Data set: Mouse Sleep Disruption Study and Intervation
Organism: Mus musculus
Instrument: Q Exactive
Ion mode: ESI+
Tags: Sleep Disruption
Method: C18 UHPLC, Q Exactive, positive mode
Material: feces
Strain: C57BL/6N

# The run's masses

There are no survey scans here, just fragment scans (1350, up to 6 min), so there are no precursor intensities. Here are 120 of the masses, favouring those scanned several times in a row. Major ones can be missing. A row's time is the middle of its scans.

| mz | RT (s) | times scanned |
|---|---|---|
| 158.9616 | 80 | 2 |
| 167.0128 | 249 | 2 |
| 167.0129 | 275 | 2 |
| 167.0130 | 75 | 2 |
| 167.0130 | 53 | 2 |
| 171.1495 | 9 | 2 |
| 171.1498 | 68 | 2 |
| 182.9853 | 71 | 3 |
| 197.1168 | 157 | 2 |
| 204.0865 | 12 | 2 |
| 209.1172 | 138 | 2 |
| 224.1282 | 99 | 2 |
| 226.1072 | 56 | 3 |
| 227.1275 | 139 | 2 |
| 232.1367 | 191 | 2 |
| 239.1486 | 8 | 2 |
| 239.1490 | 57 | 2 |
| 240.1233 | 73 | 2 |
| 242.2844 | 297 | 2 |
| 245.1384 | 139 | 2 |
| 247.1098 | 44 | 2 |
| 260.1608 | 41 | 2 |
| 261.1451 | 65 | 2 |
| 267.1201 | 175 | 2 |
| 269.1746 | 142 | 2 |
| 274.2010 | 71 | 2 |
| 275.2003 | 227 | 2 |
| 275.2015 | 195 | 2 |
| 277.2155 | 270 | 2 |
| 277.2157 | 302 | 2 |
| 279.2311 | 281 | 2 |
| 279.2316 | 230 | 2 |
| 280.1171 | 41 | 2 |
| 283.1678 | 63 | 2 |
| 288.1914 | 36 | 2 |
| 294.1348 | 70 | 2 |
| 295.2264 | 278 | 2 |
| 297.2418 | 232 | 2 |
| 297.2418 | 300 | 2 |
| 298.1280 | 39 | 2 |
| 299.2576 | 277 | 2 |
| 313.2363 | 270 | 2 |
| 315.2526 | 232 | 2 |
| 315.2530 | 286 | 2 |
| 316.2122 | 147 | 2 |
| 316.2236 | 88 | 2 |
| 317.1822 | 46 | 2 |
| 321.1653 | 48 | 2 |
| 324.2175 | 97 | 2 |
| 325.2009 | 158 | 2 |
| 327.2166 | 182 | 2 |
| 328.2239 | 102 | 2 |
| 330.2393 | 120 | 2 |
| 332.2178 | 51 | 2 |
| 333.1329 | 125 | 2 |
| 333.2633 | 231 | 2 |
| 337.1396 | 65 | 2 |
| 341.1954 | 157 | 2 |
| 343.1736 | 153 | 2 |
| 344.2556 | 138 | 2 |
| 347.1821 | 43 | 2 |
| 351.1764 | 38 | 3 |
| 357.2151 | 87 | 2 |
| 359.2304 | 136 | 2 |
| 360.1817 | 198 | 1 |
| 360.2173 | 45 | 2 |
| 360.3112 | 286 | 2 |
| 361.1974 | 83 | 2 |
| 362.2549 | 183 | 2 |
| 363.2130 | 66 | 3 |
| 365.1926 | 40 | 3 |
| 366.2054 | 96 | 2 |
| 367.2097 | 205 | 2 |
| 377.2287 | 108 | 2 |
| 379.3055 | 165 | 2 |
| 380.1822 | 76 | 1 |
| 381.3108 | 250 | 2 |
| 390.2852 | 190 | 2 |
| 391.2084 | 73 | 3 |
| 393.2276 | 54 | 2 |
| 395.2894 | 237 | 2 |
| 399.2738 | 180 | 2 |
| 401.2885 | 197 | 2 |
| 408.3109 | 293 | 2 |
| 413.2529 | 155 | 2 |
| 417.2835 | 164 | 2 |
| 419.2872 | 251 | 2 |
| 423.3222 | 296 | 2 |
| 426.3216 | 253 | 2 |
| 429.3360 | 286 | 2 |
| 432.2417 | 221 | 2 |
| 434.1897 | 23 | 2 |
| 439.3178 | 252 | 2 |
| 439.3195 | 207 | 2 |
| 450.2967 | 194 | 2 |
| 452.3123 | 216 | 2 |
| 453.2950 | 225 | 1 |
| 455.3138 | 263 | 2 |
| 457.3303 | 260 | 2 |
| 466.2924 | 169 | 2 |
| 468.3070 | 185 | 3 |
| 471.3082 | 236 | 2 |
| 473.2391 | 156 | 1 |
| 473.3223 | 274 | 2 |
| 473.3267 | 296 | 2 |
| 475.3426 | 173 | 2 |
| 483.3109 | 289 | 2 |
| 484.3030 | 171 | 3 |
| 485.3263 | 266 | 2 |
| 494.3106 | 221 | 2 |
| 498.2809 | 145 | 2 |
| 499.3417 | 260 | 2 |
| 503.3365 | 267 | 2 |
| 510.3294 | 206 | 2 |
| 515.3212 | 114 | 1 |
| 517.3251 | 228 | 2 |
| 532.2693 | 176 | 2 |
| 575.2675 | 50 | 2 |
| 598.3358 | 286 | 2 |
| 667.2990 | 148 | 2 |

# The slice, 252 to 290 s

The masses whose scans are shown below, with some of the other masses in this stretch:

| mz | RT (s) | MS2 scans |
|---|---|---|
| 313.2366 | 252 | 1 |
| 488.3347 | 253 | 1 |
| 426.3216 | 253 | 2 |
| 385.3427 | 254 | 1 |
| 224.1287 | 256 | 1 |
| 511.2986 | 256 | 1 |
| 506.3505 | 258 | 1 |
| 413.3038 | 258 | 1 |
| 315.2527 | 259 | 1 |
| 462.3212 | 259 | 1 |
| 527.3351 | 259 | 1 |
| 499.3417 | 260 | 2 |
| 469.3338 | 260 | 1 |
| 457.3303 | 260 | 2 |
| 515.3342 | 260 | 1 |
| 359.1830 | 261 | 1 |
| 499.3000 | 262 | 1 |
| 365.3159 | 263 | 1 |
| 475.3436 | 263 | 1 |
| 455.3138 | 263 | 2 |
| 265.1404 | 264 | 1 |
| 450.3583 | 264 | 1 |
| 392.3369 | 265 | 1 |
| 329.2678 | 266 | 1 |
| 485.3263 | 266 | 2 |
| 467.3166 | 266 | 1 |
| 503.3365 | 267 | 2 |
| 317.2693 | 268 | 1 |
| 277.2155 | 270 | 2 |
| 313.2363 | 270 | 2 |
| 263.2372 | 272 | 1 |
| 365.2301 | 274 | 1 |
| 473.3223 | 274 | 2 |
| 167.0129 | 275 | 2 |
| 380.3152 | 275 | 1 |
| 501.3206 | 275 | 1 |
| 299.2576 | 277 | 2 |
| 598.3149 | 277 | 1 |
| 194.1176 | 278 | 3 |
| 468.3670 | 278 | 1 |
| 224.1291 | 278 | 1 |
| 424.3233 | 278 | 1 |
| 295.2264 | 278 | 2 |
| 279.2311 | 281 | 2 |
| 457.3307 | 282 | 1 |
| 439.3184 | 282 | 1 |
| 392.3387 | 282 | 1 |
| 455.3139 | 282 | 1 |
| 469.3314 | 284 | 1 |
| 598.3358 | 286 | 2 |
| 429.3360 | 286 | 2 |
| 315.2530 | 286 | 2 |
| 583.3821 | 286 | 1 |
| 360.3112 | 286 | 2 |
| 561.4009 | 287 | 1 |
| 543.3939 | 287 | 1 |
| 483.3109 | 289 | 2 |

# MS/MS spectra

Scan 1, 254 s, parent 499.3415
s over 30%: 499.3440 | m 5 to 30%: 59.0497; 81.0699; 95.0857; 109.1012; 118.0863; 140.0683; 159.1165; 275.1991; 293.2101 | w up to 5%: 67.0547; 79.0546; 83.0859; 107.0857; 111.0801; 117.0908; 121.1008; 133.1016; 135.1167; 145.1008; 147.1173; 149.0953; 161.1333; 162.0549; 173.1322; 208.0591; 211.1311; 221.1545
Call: Tentative composition C31H47O5+. A better scan would help confirm this. Estimated probability 0.69.
Assigned peaks:
m/z 59.0497 C3H7O+
m/z 67.0547 C5H7+
m/z 79.0546 C6H7+
m/z 81.0699 C6H9+
m/z 83.0859 C6H11+
m/z 95.0857 C7H11+
m/z 107.0857 C8H11+
m/z 109.1012 C8H13+
m/z 111.0801 C7H11O+
m/z 117.0908 C6H13O2+
m/z 133.1016 C10H13+
m/z 135.1167 C10H15+
m/z 145.1008 C11H13+
m/z 147.1173 C11H15+
m/z 149.0953 C10H13O+
m/z 159.1165 C12H15+
m/z 161.1333 C12H17+
m/z 173.1322 C13H17+
m/z 221.1545 C14H21O2+
m/z 275.1991 C18H27O2+
m/z 293.2101 C18H29O3+
m/z 499.3440 C31H47O5+ precursor

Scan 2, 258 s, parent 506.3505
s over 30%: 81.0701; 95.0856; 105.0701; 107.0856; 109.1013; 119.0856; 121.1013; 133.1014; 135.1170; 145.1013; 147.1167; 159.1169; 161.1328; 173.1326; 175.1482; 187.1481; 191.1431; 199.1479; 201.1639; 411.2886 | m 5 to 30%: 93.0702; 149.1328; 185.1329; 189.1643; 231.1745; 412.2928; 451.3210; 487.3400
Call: Ion C29H48NO6+, likely [M+NH4]+ of C29H44O6; structure open. Estimated probability 0.89.
Assigned peaks:
m/z 81.0701 C6H9+
m/z 93.0702 C7H9+
m/z 95.0856 C7H11+
m/z 105.0701 C8H9+
m/z 107.0856 C8H11+
m/z 109.1013 C8H13+
m/z 119.0856 C9H11+
m/z 133.1014 C10H13+
m/z 135.1170 C10H15+
m/z 145.1013 C11H13+
m/z 147.1167 C11H15+
m/z 149.1328 C11H17+
m/z 159.1169 C12H15+
m/z 161.1328 C12H17+
m/z 173.1326 C13H17+
m/z 175.1482 C13H19+
m/z 185.1329 C14H17+
m/z 187.1481 C14H19+
m/z 189.1643 C14H21+
m/z 191.1431 C13H19O+
m/z 199.1479 C15H19+
m/z 201.1639 C15H21+
m/z 231.1745 C16H23O+
m/z 411.2886 C27H39O3+
Structure candidates for C29H44O6 [M+NH4]+, most likely first:
CC1(C)CCC2(C(=O)O)CCC3=C(CCC4C3(C)CCC3C4(C)CC(O)C(O)C3(C)C(=O)O)C2C1 (24%)
CC1(C)CC2C3=CCC4C(C)(CC(=O)O)C(C(C)(C)C(=O)O)CCC4(C)C3(C)CCC2(C(=O)O)C1 (4%)
something else (72%)

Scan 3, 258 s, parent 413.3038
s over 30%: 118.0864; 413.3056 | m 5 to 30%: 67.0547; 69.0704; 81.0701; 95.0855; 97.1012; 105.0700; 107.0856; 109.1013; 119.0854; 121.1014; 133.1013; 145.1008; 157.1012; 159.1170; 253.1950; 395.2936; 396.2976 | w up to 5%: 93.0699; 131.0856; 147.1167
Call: Composition C27H41O3+; not identified further. Estimated probability 0.92. Likely class: Steroids and steroid derivatives.
Assigned peaks:
m/z 67.0547 C5H7+
m/z 69.0704 C5H9+
m/z 81.0701 C6H9+
m/z 93.0699 C7H9+
m/z 95.0855 C7H11+
m/z 97.1012 C7H13+
m/z 105.0700 C8H9+
m/z 107.0856 C8H11+
m/z 109.1013 C8H13+
m/z 119.0854 C9H11+
m/z 131.0856 C10H11+
m/z 133.1013 C10H13+
m/z 145.1008 C11H13+
m/z 147.1167 C11H15+
m/z 157.1012 C12H13+
m/z 159.1170 C12H15+
m/z 253.1950 C19H25+
m/z 395.2936 C27H39O2+ (H2O lost)
m/z 413.3056 C27H41O3+ precursor
Structure candidates for C27H40O3 [M+H]+, most likely first:
Calcipotriol, C=C1C(=CC=C2CCCC3(C)C2CCC3C(C)C=CC(O)C2CC2)CC(O)CC1O (10%)
something else (90%)

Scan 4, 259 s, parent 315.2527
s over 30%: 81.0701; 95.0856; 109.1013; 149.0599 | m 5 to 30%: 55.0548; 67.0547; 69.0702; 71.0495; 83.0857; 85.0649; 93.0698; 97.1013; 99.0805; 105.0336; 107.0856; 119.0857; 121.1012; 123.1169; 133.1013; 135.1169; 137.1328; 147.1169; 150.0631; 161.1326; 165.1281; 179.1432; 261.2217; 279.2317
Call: Ion C18H35O4+, likely [M+H]+ of C18H34O4; structure open. Estimated probability 0.77.
Assigned peaks:
m/z 55.0548 C4H7+
m/z 67.0547 C5H7+
m/z 69.0702 C5H9+
m/z 71.0495 C4H7O+
m/z 81.0701 C6H9+
m/z 83.0857 C6H11+
m/z 85.0649 C5H9O+
m/z 93.0698 C7H9+
m/z 95.0856 C7H11+
m/z 97.1013 C7H13+
m/z 99.0805 C6H11O+
m/z 105.0336 C7H5O+
m/z 107.0856 C8H11+
m/z 109.1013 C8H13+
m/z 119.0857 C9H11+
m/z 123.1169 C9H15+
m/z 133.1013 C10H13+
m/z 135.1169 C10H15+
m/z 137.1328 C10H17+
m/z 147.1169 C11H15+
m/z 161.1326 C12H17+
m/z 165.1281 C11H17O+
m/z 261.2217 C18H29O+ (3 H2O lost)
m/z 279.2317 C18H31O2+ (2 H2O lost)
Structure candidates for C18H34O4 [M+H]+, most likely first:
18-hydroxy-(9,10)-epoxy-octadecanoate, O=C(O)CCCCCCCC1OC1CCCCCCCCO (10%)
something else (90%)

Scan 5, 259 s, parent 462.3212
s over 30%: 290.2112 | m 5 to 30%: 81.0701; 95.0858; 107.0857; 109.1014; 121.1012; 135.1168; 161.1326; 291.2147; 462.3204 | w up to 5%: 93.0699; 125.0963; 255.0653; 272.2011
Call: Tentative composition C27H44NO5+. Estimated probability 0.62.
Assigned peaks:
m/z 81.0701 C6H9+
m/z 93.0699 C7H9+
m/z 95.0858 C7H11+
m/z 107.0857 C8H11+
m/z 109.1014 C8H13+
m/z 125.0963 C8H13O+
m/z 135.1168 C10H15+
m/z 161.1326 C12H17+
m/z 272.2011 C18H26NO+
m/z 290.2112 C18H28NO2+
m/z 462.3204 C27H44NO5+ precursor

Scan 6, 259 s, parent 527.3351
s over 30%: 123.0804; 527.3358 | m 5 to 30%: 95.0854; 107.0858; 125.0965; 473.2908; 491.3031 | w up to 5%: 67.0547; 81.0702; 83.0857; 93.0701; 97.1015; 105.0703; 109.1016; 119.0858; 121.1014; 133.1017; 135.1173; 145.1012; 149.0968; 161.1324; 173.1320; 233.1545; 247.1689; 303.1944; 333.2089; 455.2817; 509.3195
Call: Tentative composition C30H48NaO6+. Another ion of the same compound would help confirm this. Estimated probability 0.83.
Assigned peaks:
m/z 67.0547 C5H7+
m/z 81.0702 C6H9+
m/z 83.0857 C6H11+
m/z 93.0701 C7H9+
m/z 95.0854 C7H11+
m/z 97.1015 C7H13+
m/z 105.0703 C8H9+
m/z 107.0858 C8H11+
m/z 109.1016 C8H13+
m/z 119.0858 C9H11+
m/z 123.0804 C8H11O+
m/z 125.0965 C8H13O+
m/z 133.1017 C10H13+
m/z 135.1173 C10H15+
m/z 145.1012 C11H13+
m/z 149.0968 C10H13O+
m/z 161.1324 C12H17+
m/z 173.1320 C13H17+
m/z 233.1545 C15H21O2+
m/z 247.1689 C16H23O2+
m/z 527.3358 C30H48NaO6+ precursor

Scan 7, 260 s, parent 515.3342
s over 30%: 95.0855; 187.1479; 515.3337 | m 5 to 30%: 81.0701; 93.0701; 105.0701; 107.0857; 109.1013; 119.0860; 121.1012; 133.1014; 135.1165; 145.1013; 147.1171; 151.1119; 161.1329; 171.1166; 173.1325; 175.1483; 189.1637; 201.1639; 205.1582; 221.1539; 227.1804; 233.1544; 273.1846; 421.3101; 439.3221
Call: Tentative composition C31H47O6+. A better scan would help confirm this. Estimated probability 0.64.
Assigned peaks:
m/z 81.0701 C6H9+
m/z 93.0701 C7H9+
m/z 95.0855 C7H11+
m/z 105.0701 C8H9+
m/z 107.0857 C8H11+
m/z 109.1013 C8H13+
m/z 119.0860 C9H11+
m/z 133.1014 C10H13+
m/z 135.1165 C10H15+
m/z 145.1013 C11H13+
m/z 147.1171 C11H15+
m/z 151.1119 C10H15O+
m/z 161.1329 C12H17+
m/z 171.1166 C13H15+
m/z 173.1325 C13H17+
m/z 175.1483 C13H19+
m/z 187.1479 C14H19+
m/z 189.1637 C14H21+
m/z 201.1639 C15H21+
m/z 205.1582 C14H21O+
m/z 221.1539 C14H21O2+
m/z 227.1804 C17H23+
m/z 233.1544 C15H21O2+
m/z 273.1846 C18H25O2+
m/z 421.3101 C29H41O2+ (C2H6O4 lost)
m/z 439.3221 C29H43O3+ (C2H4O3 lost)
m/z 515.3337 C31H47O6+ precursor

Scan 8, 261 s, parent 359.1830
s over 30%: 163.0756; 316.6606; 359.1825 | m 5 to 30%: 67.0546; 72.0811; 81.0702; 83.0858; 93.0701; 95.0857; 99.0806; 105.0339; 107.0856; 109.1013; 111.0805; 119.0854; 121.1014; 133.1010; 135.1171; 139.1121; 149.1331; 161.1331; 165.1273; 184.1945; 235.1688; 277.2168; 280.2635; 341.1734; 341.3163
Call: Ion C19H28NaO5+, likely [M+Na]+ of C19H28O5; structure open. Estimated probability 0.77.
Assigned peaks:
m/z 67.0546 C5H7+
m/z 81.0702 C6H9+
m/z 83.0858 C6H11+
m/z 93.0701 C7H9+
m/z 95.0857 C7H11+
m/z 99.0806 C6H11O+
m/z 105.0339 C7H5O+
m/z 107.0856 C8H11+
m/z 109.1013 C8H13+
m/z 111.0805 C7H11O+
m/z 119.0854 C9H11+
m/z 133.1010 C10H13+
m/z 135.1171 C10H15+
m/z 139.1121 C9H15O+
m/z 149.1331 C11H17+
m/z 161.1331 C12H17+
m/z 163.0756 C10H11O2+
m/z 165.1273 C11H17O+
m/z 235.1688 C15H23O2+
m/z 341.1734 C19H26NaO4+ (H2O lost)
m/z 359.1825 C19H28NaO5+ precursor

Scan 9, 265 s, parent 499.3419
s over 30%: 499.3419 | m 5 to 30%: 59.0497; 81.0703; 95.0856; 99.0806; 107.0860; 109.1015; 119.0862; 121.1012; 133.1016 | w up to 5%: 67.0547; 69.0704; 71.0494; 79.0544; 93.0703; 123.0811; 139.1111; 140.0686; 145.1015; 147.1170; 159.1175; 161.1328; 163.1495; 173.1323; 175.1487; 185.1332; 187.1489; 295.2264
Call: Tentative composition C31H47O5+. Estimated probability 0.53.
Assigned peaks:
m/z 59.0497 C3H7O+
m/z 67.0547 C5H7+
m/z 69.0704 C5H9+
m/z 71.0494 C4H7O+
m/z 79.0544 C6H7+
m/z 81.0703 C6H9+
m/z 93.0703 C7H9+
m/z 95.0856 C7H11+
m/z 99.0806 C6H11O+
m/z 107.0860 C8H11+
m/z 109.1015 C8H13+
m/z 119.0862 C9H11+
m/z 123.0811 C8H11O+
m/z 133.1016 C10H13+
m/z 139.1111 C9H15O+
m/z 145.1015 C11H13+
m/z 147.1170 C11H15+
m/z 159.1175 C12H15+
m/z 161.1328 C12H17+
m/z 173.1323 C13H17+
m/z 175.1487 C13H19+
m/z 185.1332 C14H17+
m/z 187.1489 C14H19+
m/z 295.2264 C18H31O3+
m/z 499.3419 C31H47O5+ precursor
Structure candidates for C31H46O5 [M+H]+, most likely first:
COC(=O)C1(C)CCC2(C)CCC3(C)C(=CC(=O)C4C5(C)CCC(=O)OC(C)(C)C5CCC43C)C2C1 (8%)
C=C(C)C1CCC2(C)C(C(=O)C=C3C4CC(C)(C(=O)OC)CCC4(C)CCC32C)C1(C)CCC(=O)O (4%)
C=C(C)C1CCC2(C)C(C(=O)C=C3C4CC(C)(C(=O)O)CCC4(C)CCC32C)C1(C)CCC(=O)OC (3%)
something else (85%)

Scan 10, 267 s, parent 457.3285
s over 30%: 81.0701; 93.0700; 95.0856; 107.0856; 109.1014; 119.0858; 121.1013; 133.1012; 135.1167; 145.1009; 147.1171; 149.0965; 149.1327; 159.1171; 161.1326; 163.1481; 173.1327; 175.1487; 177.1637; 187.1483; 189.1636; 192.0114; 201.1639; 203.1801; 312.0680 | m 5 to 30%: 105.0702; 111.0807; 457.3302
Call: Composition C29H45O4+; not identified further. Estimated probability 1.00.
Assigned peaks:
m/z 81.0701 C6H9+
m/z 93.0700 C7H9+
m/z 95.0856 C7H11+
m/z 105.0702 C8H9+
m/z 107.0856 C8H11+
m/z 109.1014 C8H13+
m/z 111.0807 C7H11O+
m/z 119.0858 C9H11+
m/z 133.1012 C10H13+
m/z 135.1167 C10H15+
m/z 145.1009 C11H13+
m/z 147.1171 C11H15+
m/z 149.0965 C10H13O+
m/z 149.1327 C11H17+
m/z 159.1171 C12H15+
m/z 161.1326 C12H17+
m/z 163.1481 C12H19+
m/z 173.1327 C13H17+
m/z 175.1487 C13H19+
m/z 177.1637 C13H21+
m/z 187.1483 C14H19+
m/z 189.1636 C14H21+
m/z 201.1639 C15H21+
m/z 203.1801 C15H23+
m/z 457.3302 C29H45O4+ precursor

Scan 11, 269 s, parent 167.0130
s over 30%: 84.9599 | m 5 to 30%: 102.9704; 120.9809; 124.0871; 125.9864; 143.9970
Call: Likely inorganic or metal-containing ion. Estimated probability 0.80.

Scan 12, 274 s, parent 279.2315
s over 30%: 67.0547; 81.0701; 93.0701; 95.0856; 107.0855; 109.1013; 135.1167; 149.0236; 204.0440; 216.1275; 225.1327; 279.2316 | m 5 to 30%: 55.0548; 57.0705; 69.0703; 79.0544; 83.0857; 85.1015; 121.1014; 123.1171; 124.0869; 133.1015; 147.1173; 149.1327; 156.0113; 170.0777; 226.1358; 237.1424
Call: Composition C18H31O2+; not identified further. Estimated probability 1.00.
Assigned peaks:
m/z 55.0548 C4H7+
m/z 57.0705 C4H9+
m/z 67.0547 C5H7+
m/z 69.0703 C5H9+
m/z 79.0544 C6H7+
m/z 81.0701 C6H9+
m/z 83.0857 C6H11+
m/z 85.1015 C6H13+
m/z 93.0701 C7H9+
m/z 95.0856 C7H11+
m/z 107.0855 C8H11+
m/z 109.1013 C8H13+
m/z 123.1171 C9H15+
m/z 133.1015 C10H13+
m/z 135.1167 C10H15+
m/z 147.1173 C11H15+
m/z 149.1327 C11H17+
m/z 279.2316 C18H31O2+ precursor

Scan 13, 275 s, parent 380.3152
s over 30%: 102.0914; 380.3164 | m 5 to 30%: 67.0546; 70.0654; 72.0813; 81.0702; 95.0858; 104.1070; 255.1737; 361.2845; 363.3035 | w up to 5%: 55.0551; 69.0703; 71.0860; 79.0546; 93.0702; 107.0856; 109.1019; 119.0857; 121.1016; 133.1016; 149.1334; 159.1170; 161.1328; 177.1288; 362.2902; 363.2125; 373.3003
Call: Composition C23H42NO3+; not identified further. Estimated probability 1.00.
Assigned peaks:
m/z 55.0551 C4H7+
m/z 67.0546 C5H7+
m/z 69.0703 C5H9+
m/z 70.0654 C4H8N+
m/z 71.0860 C5H11+
m/z 72.0813 C4H10N+
m/z 79.0546 C6H7+
m/z 81.0702 C6H9+
m/z 93.0702 C7H9+
m/z 95.0858 C7H11+
m/z 102.0914 C5H12NO+
m/z 104.1070 C5H14NO+
m/z 107.0856 C8H11+
m/z 109.1019 C8H13+
m/z 119.0857 C9H11+
m/z 133.1016 C10H13+
m/z 149.1334 C11H17+
m/z 159.1170 C12H15+
m/z 161.1328 C12H17+
m/z 380.3164 C23H42NO3+ precursor

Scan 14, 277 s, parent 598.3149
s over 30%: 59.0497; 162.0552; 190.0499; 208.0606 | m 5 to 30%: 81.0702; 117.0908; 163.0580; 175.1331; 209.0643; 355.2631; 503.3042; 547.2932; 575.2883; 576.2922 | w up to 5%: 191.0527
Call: Low-mass fragments fit 81.0702 C6H9+, 59.0497 C3H7O+. Formula: undetermined. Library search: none.

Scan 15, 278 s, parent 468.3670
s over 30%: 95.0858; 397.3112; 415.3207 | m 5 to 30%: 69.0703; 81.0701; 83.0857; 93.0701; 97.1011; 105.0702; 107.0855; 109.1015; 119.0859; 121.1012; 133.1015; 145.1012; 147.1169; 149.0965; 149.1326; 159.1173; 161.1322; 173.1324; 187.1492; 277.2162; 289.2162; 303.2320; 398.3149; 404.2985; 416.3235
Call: [M+NH4]+ of C27H46O5. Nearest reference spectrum trihydroxycholestanoic acid, CC(CCCC(C)C1CCC2C3C(O)CC4CC(O)CCC4(C)C3CC(O)C12C)C(=O)O; the fit is partial, so an isomer is as likely. Ambiguous: CCC1C(O)C2C(CC(O)C3(C)C(C(C)CC(C)C(=O)O)CCC23)C2(C)CCC(O)CC12 fits too. Class: Steroids and steroid derivatives.
Assigned peaks:
m/z 81.0701 C6H9+
m/z 93.0701 C7H9+
m/z 95.0858 C7H11+
m/z 97.1011 C7H13+
m/z 105.0702 C8H9+
m/z 107.0855 C8H11+
m/z 109.1015 C8H13+
m/z 119.0859 C9H11+
m/z 133.1015 C10H13+
m/z 145.1012 C11H13+
m/z 147.1169 C11H15+
m/z 159.1173 C12H15+
m/z 161.1322 C12H17+
m/z 173.1324 C13H17+
m/z 187.1492 C14H19+
m/z 397.3112 C27H41O2+
m/z 415.3207 C27H43O3+ (2 H2O + NH3 lost)

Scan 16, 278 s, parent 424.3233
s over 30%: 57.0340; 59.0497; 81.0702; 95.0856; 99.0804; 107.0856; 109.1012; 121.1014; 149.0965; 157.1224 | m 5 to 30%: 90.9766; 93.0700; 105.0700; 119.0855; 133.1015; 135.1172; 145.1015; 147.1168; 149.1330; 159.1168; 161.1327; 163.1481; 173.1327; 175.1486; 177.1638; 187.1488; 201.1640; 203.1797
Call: Low-mass fragments fit 173.1327 C13H17+, 163.1481 C12H19+, 161.1327 C12H17+, 159.1168 C12H15+, 149.1330 C11H17+, 149.0965 C10H13O+, 147.1168 C11H15+, 145.1015 C11H13+, 135.1172 C10H15+, 133.1015 C10H13+, 119.0855 C9H11+, 109.1012 C8H13+, 107.0856 C8H11+, 105.0700 C8H9+, 95.0856 C7H11+, 93.0700 C7H9+, 81.0702 C6H9+, 59.0497 C3H7O+, 57.0340 C3H5O+. Tentative formulas, best first: C28H42NO2+ 0.29. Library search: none.

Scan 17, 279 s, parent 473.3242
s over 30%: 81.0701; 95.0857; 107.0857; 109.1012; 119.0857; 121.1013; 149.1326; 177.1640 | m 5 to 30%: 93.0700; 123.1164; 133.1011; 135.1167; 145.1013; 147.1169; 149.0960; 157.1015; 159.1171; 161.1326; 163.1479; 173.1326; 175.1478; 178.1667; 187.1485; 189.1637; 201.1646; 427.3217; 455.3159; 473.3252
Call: Appears at about the same time as scan 15, and the two masses fit one molecule, C27H46O5, as [M+NH4]+ there and [M+Na]+ here. Likely trihydroxycholestanoic acid, CC(CCCC(C)C1CCC2C3C(O)CC4CC(O)CCC4(C)C3CC(O)C12C)C(=O)O (C27H46O5, [M+Na]+). Estimated probability 0.72. Likely class: Steroids and steroid derivatives. Another ion of the same compound would help confirm this.
Assigned peaks:
m/z 81.0701 C6H9+
m/z 93.0700 C7H9+
m/z 95.0857 C7H11+
m/z 107.0857 C8H11+
m/z 109.1012 C8H13+
m/z 119.0857 C9H11+
m/z 123.1164 C9H15+
m/z 133.1011 C10H13+
m/z 135.1167 C10H15+
m/z 145.1013 C11H13+
m/z 147.1169 C11H15+
m/z 149.0960 C10H13O+
m/z 149.1326 C11H17+
m/z 157.1015 C12H13+
m/z 159.1171 C12H15+
m/z 161.1326 C12H17+
m/z 163.1479 C12H19+
m/z 173.1326 C13H17+
m/z 175.1478 C13H19+
m/z 177.1640 C13H21+
m/z 187.1485 C14H19+
m/z 189.1637 C14H21+
m/z 201.1646 C15H21+
m/z 455.3159 C27H44NaO4+ (H2O lost)
m/z 473.3252 C27H46NaO5+ precursor

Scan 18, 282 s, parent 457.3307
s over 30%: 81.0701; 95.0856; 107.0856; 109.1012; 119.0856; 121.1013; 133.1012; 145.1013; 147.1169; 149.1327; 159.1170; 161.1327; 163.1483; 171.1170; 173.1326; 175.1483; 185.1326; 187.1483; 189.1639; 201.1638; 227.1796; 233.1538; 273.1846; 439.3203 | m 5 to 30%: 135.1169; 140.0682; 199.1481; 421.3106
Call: Level 3: related to the [M+H]+ ion of Platanic acid, CC(=O)C1CCC2(C(=O)O)CCC3(C)C(CCC4C5(C)CCC(O)C(C)(C)C5CCC43C)C12, with -H2 (-2.0157 Da). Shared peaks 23, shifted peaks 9. So [M+H]+ of C29H44O4. The formula is firmer than the structure.
Assigned peaks:
m/z 81.0701 C6H9+
m/z 95.0856 C7H11+
m/z 107.0856 C8H11+
m/z 109.1012 C8H13+
m/z 119.0856 C9H11+
m/z 133.1012 C10H13+
m/z 135.1169 C10H15+
m/z 145.1013 C11H13+
m/z 147.1169 C11H15+
m/z 149.1327 C11H17+
m/z 159.1170 C12H15+
m/z 161.1327 C12H17+
m/z 163.1483 C12H19+
m/z 171.1170 C13H15+
m/z 173.1326 C13H17+
m/z 175.1483 C13H19+
m/z 185.1326 C14H17+
m/z 187.1483 C14H19+
m/z 189.1639 C14H21+
m/z 199.1481 C15H19+
m/z 201.1638 C15H21+
m/z 233.1538 C15H21O2+
m/z 421.3106 C29H41O2+ (2 H2O lost)
m/z 439.3203 C29H43O3+ (H2O lost)

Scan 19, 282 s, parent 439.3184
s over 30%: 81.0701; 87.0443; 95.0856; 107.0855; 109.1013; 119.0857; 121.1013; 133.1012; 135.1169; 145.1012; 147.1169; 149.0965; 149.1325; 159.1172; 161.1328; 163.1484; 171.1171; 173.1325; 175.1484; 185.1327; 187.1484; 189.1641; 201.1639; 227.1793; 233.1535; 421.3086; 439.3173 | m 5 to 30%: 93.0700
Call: Elutes with scan 18, and the two masses fit one molecule, C29H44O4, as [M+H]+ there and [M+H-H2O]+ here. The ion is then C29H43O3+.
Assigned peaks:
m/z 81.0701 C6H9+
m/z 87.0443 C4H7O2+
m/z 93.0700 C7H9+
m/z 95.0856 C7H11+
m/z 107.0855 C8H11+
m/z 109.1013 C8H13+
m/z 119.0857 C9H11+
m/z 133.1012 C10H13+
m/z 135.1169 C10H15+
m/z 145.1012 C11H13+
m/z 147.1169 C11H15+
m/z 149.0965 C10H13O+
m/z 149.1325 C11H17+
m/z 159.1172 C12H15+
m/z 161.1328 C12H17+
m/z 163.1484 C12H19+
m/z 171.1171 C13H15+
m/z 173.1325 C13H17+
m/z 175.1484 C13H19+
m/z 185.1327 C14H17+
m/z 187.1484 C14H19+
m/z 189.1641 C14H21+
m/z 201.1639 C15H21+
m/z 227.1793 C17H23+
m/z 233.1535 C15H21O2+
m/z 421.3086 C29H41O2+ (H2O lost)
m/z 439.3173 C29H43O3+ precursor

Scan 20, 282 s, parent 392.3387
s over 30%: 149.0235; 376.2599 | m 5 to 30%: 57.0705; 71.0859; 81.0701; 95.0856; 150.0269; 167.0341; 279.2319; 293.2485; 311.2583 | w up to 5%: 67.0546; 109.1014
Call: Composition C21H46NO5+; not identified further. A better scan would help confirm this.

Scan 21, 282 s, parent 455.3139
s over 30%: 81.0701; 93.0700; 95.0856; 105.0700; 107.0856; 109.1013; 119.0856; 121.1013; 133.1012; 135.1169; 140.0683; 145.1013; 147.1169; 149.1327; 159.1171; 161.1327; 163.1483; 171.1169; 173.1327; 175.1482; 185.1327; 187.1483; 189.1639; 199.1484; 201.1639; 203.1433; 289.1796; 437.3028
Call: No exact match. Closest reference: Asiatic Acid, CC1CCC2(C(=O)O)CCC3(C)C(=CCC4C5(C)CC(O)C(O)C(C)(CO)C5CCC43C)C2C1C ([M+H-H2O]+ 471.3469), shifted by -16.0313 (-CH4). 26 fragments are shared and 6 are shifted. Ion formula C29H43O4+. The scaffold is a hypothesis.
Assigned peaks:
m/z 81.0701 C6H9+
m/z 93.0700 C7H9+
m/z 95.0856 C7H11+
m/z 105.0700 C8H9+
m/z 107.0856 C8H11+
m/z 109.1013 C8H13+
m/z 119.0856 C9H11+
m/z 133.1012 C10H13+
m/z 135.1169 C10H15+
m/z 145.1013 C11H13+
m/z 147.1169 C11H15+
m/z 149.1327 C11H17+
m/z 159.1171 C12H15+
m/z 161.1327 C12H17+
m/z 163.1483 C12H19+
m/z 171.1169 C13H15+
m/z 173.1327 C13H17+
m/z 175.1482 C13H19+
m/z 185.1327 C14H17+
m/z 187.1483 C14H19+
m/z 189.1639 C14H21+
m/z 199.1484 C15H19+
m/z 201.1639 C15H21+
m/z 203.1433 C14H19O+
m/z 437.3028 C29H41O3+ (H2O lost)

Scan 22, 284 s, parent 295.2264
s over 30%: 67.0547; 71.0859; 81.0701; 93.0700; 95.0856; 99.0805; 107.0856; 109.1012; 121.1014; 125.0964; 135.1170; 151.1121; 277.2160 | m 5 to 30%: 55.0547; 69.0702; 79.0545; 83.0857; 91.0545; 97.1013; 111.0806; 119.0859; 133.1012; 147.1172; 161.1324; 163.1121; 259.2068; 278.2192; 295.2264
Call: Composition C18H31O3+; not identified further. Estimated probability 1.00.
Assigned peaks:
m/z 55.0547 C4H7+
m/z 67.0547 C5H7+
m/z 69.0702 C5H9+
m/z 71.0859 C5H11+
m/z 79.0545 C6H7+
m/z 81.0701 C6H9+
m/z 83.0857 C6H11+
m/z 91.0545 C7H7+
m/z 93.0700 C7H9+
m/z 95.0856 C7H11+
m/z 97.1013 C7H13+
m/z 99.0805 C6H11O+
m/z 107.0856 C8H11+
m/z 109.1012 C8H13+
m/z 111.0806 C7H11O+
m/z 119.0859 C9H11+
m/z 125.0964 C8H13O+
m/z 133.1012 C10H13+
m/z 135.1170 C10H15+
m/z 147.1172 C11H15+
m/z 151.1121 C10H15O+
m/z 161.1324 C12H17+
m/z 163.1121 C11H15O+
m/z 259.2068 C18H27O+ (2 H2O lost)
m/z 277.2160 C18H29O2+ (H2O lost)
m/z 295.2264 C18H31O3+ precursor

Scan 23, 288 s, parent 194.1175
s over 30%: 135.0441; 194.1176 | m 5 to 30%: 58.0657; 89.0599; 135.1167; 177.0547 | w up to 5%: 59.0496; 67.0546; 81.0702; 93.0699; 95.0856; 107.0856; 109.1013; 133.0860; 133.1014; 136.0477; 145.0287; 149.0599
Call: Composition C11H16NO2+; not identified further. Estimated probability 1.00.
Assigned peaks:
m/z 58.0657 C3H8N+
m/z 59.0496 C3H7O+
m/z 67.0546 C5H7+
m/z 81.0702 C6H9+
m/z 93.0699 C7H9+
m/z 95.0856 C7H11+ (C4H5NO2 lost)
m/z 107.0856 C8H11+ (C3H5NO2 lost)
m/z 109.1013 C8H13+ (C3H3NO2 lost)
m/z 133.1014 C10H13+ (CH3NO2 lost)
m/z 135.0441 C8H7O2+ (C3H9N lost)
m/z 135.1167 C10H15+ (CHNO2 lost)
m/z 149.0599 C9H9O2+ (C2H7N lost)
m/z 194.1176 C11H16NO2+ precursor
Structure candidates for C11H16NO2 [M]+, most likely first:
(4-carboxyphenyl)methyl-trimethylazanium, C[N+](C)(C)Cc1ccc(C(=O)O)cc1 (15%)
something else (85%)

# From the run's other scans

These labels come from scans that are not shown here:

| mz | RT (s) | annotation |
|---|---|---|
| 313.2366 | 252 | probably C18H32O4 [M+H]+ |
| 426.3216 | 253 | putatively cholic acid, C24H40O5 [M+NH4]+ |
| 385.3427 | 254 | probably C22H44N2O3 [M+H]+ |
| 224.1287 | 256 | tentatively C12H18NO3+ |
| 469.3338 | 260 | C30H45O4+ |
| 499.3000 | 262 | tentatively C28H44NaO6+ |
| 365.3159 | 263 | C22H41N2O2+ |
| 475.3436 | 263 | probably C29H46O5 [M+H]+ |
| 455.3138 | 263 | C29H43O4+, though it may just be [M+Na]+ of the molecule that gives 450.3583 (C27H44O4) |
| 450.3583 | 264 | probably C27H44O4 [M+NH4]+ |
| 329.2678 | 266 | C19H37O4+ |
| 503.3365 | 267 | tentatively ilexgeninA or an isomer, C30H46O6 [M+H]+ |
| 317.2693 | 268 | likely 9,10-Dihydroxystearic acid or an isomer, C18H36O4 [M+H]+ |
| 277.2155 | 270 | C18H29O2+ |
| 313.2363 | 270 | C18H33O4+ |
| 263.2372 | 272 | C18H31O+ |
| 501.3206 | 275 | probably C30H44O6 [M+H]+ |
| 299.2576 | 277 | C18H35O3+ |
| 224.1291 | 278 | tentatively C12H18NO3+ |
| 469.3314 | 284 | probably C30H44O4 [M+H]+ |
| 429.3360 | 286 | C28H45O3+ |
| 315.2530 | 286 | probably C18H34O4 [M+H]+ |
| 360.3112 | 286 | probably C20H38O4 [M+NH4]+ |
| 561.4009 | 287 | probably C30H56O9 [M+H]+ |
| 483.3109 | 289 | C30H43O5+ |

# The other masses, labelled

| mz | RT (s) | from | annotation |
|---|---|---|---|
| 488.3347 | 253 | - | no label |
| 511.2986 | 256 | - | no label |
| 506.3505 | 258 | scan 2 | probably C29H44O6 [M+NH4]+ |
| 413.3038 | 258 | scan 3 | C27H41O3+ |
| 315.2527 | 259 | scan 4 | probably C18H34O4 [M+H]+ |
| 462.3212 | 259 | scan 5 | tentatively C27H44NO5+ |
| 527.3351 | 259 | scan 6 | tentatively C30H48NaO6+ |
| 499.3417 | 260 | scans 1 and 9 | tentatively C31H47O5+ |
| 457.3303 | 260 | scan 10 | C29H45O4+ |
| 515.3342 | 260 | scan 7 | tentatively C31H47O6+ |
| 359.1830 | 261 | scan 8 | probably C19H28O5 [M+Na]+ |
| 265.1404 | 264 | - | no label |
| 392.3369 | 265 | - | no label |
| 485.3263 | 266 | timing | probably [M+H-H2O]+ of the molecule that gives 503.3365 (tentatively ilexgeninA or an isomer) |
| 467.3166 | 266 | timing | probably [M+H-2H2O]+ of the molecule that gives 503.3365 (tentatively ilexgeninA or an isomer) |
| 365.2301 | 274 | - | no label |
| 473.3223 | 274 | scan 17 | likely trihydroxycholestanoic acid, C27H46O5 [M+Na]+ |
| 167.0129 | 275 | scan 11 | probably an inorganic or metal-containing ion |
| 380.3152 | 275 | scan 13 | C23H42NO3+ |
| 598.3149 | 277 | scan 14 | no label |
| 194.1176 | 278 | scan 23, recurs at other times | C11H16NO2+ (perhaps background, or a peak's tail) |
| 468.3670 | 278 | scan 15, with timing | probably [M+NH4]+ of the molecule that gives 473.3223 (likely trihydroxycholestanoic acid) |
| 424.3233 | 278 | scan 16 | no label |
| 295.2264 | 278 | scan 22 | C18H31O3+ |
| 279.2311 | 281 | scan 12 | C18H31O2+ |
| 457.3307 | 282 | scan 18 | probably C29H44O4 [M+H]+ |
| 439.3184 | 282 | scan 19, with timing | probably [M+H-H2O]+ of the molecule that gives 457.3307 (C29H44O4) |
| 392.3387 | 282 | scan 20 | probably C21H46NO5+ |
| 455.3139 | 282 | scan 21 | C29H43O4+ |
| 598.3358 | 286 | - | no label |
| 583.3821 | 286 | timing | probably [M+Na]+ of the molecule that gives 561.4009 (C30H56O9) |
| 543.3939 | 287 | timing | probably [M+H-H2O]+ of the molecule that gives 561.4009 (C30H56O9) |

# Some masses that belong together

- At 267 s, 3 masses probably come from one molecule, tentatively ilexgeninA or an isomer (C30H46O6): 503.3365 [M+H]+, 485.3263 [M+H-H2O]+ and 467.3166 [M+H-2H2O]+.
- At 274 s, 2 masses probably come from one molecule, likely trihydroxycholestanoic acid (C27H46O5): 473.3223 [M+Na]+ and 468.3670 [M+NH4]+.
- At 282 s, 2 masses probably come from one molecule, C29H44O4: 457.3307 [M+H]+ and 439.3184 [M+H-H2O]+.
- At 287 s, 3 masses probably come from one molecule, C30H56O9: 561.4009 [M+H]+, 583.3821 [M+Na]+ and 543.3939 [M+H-H2O]+.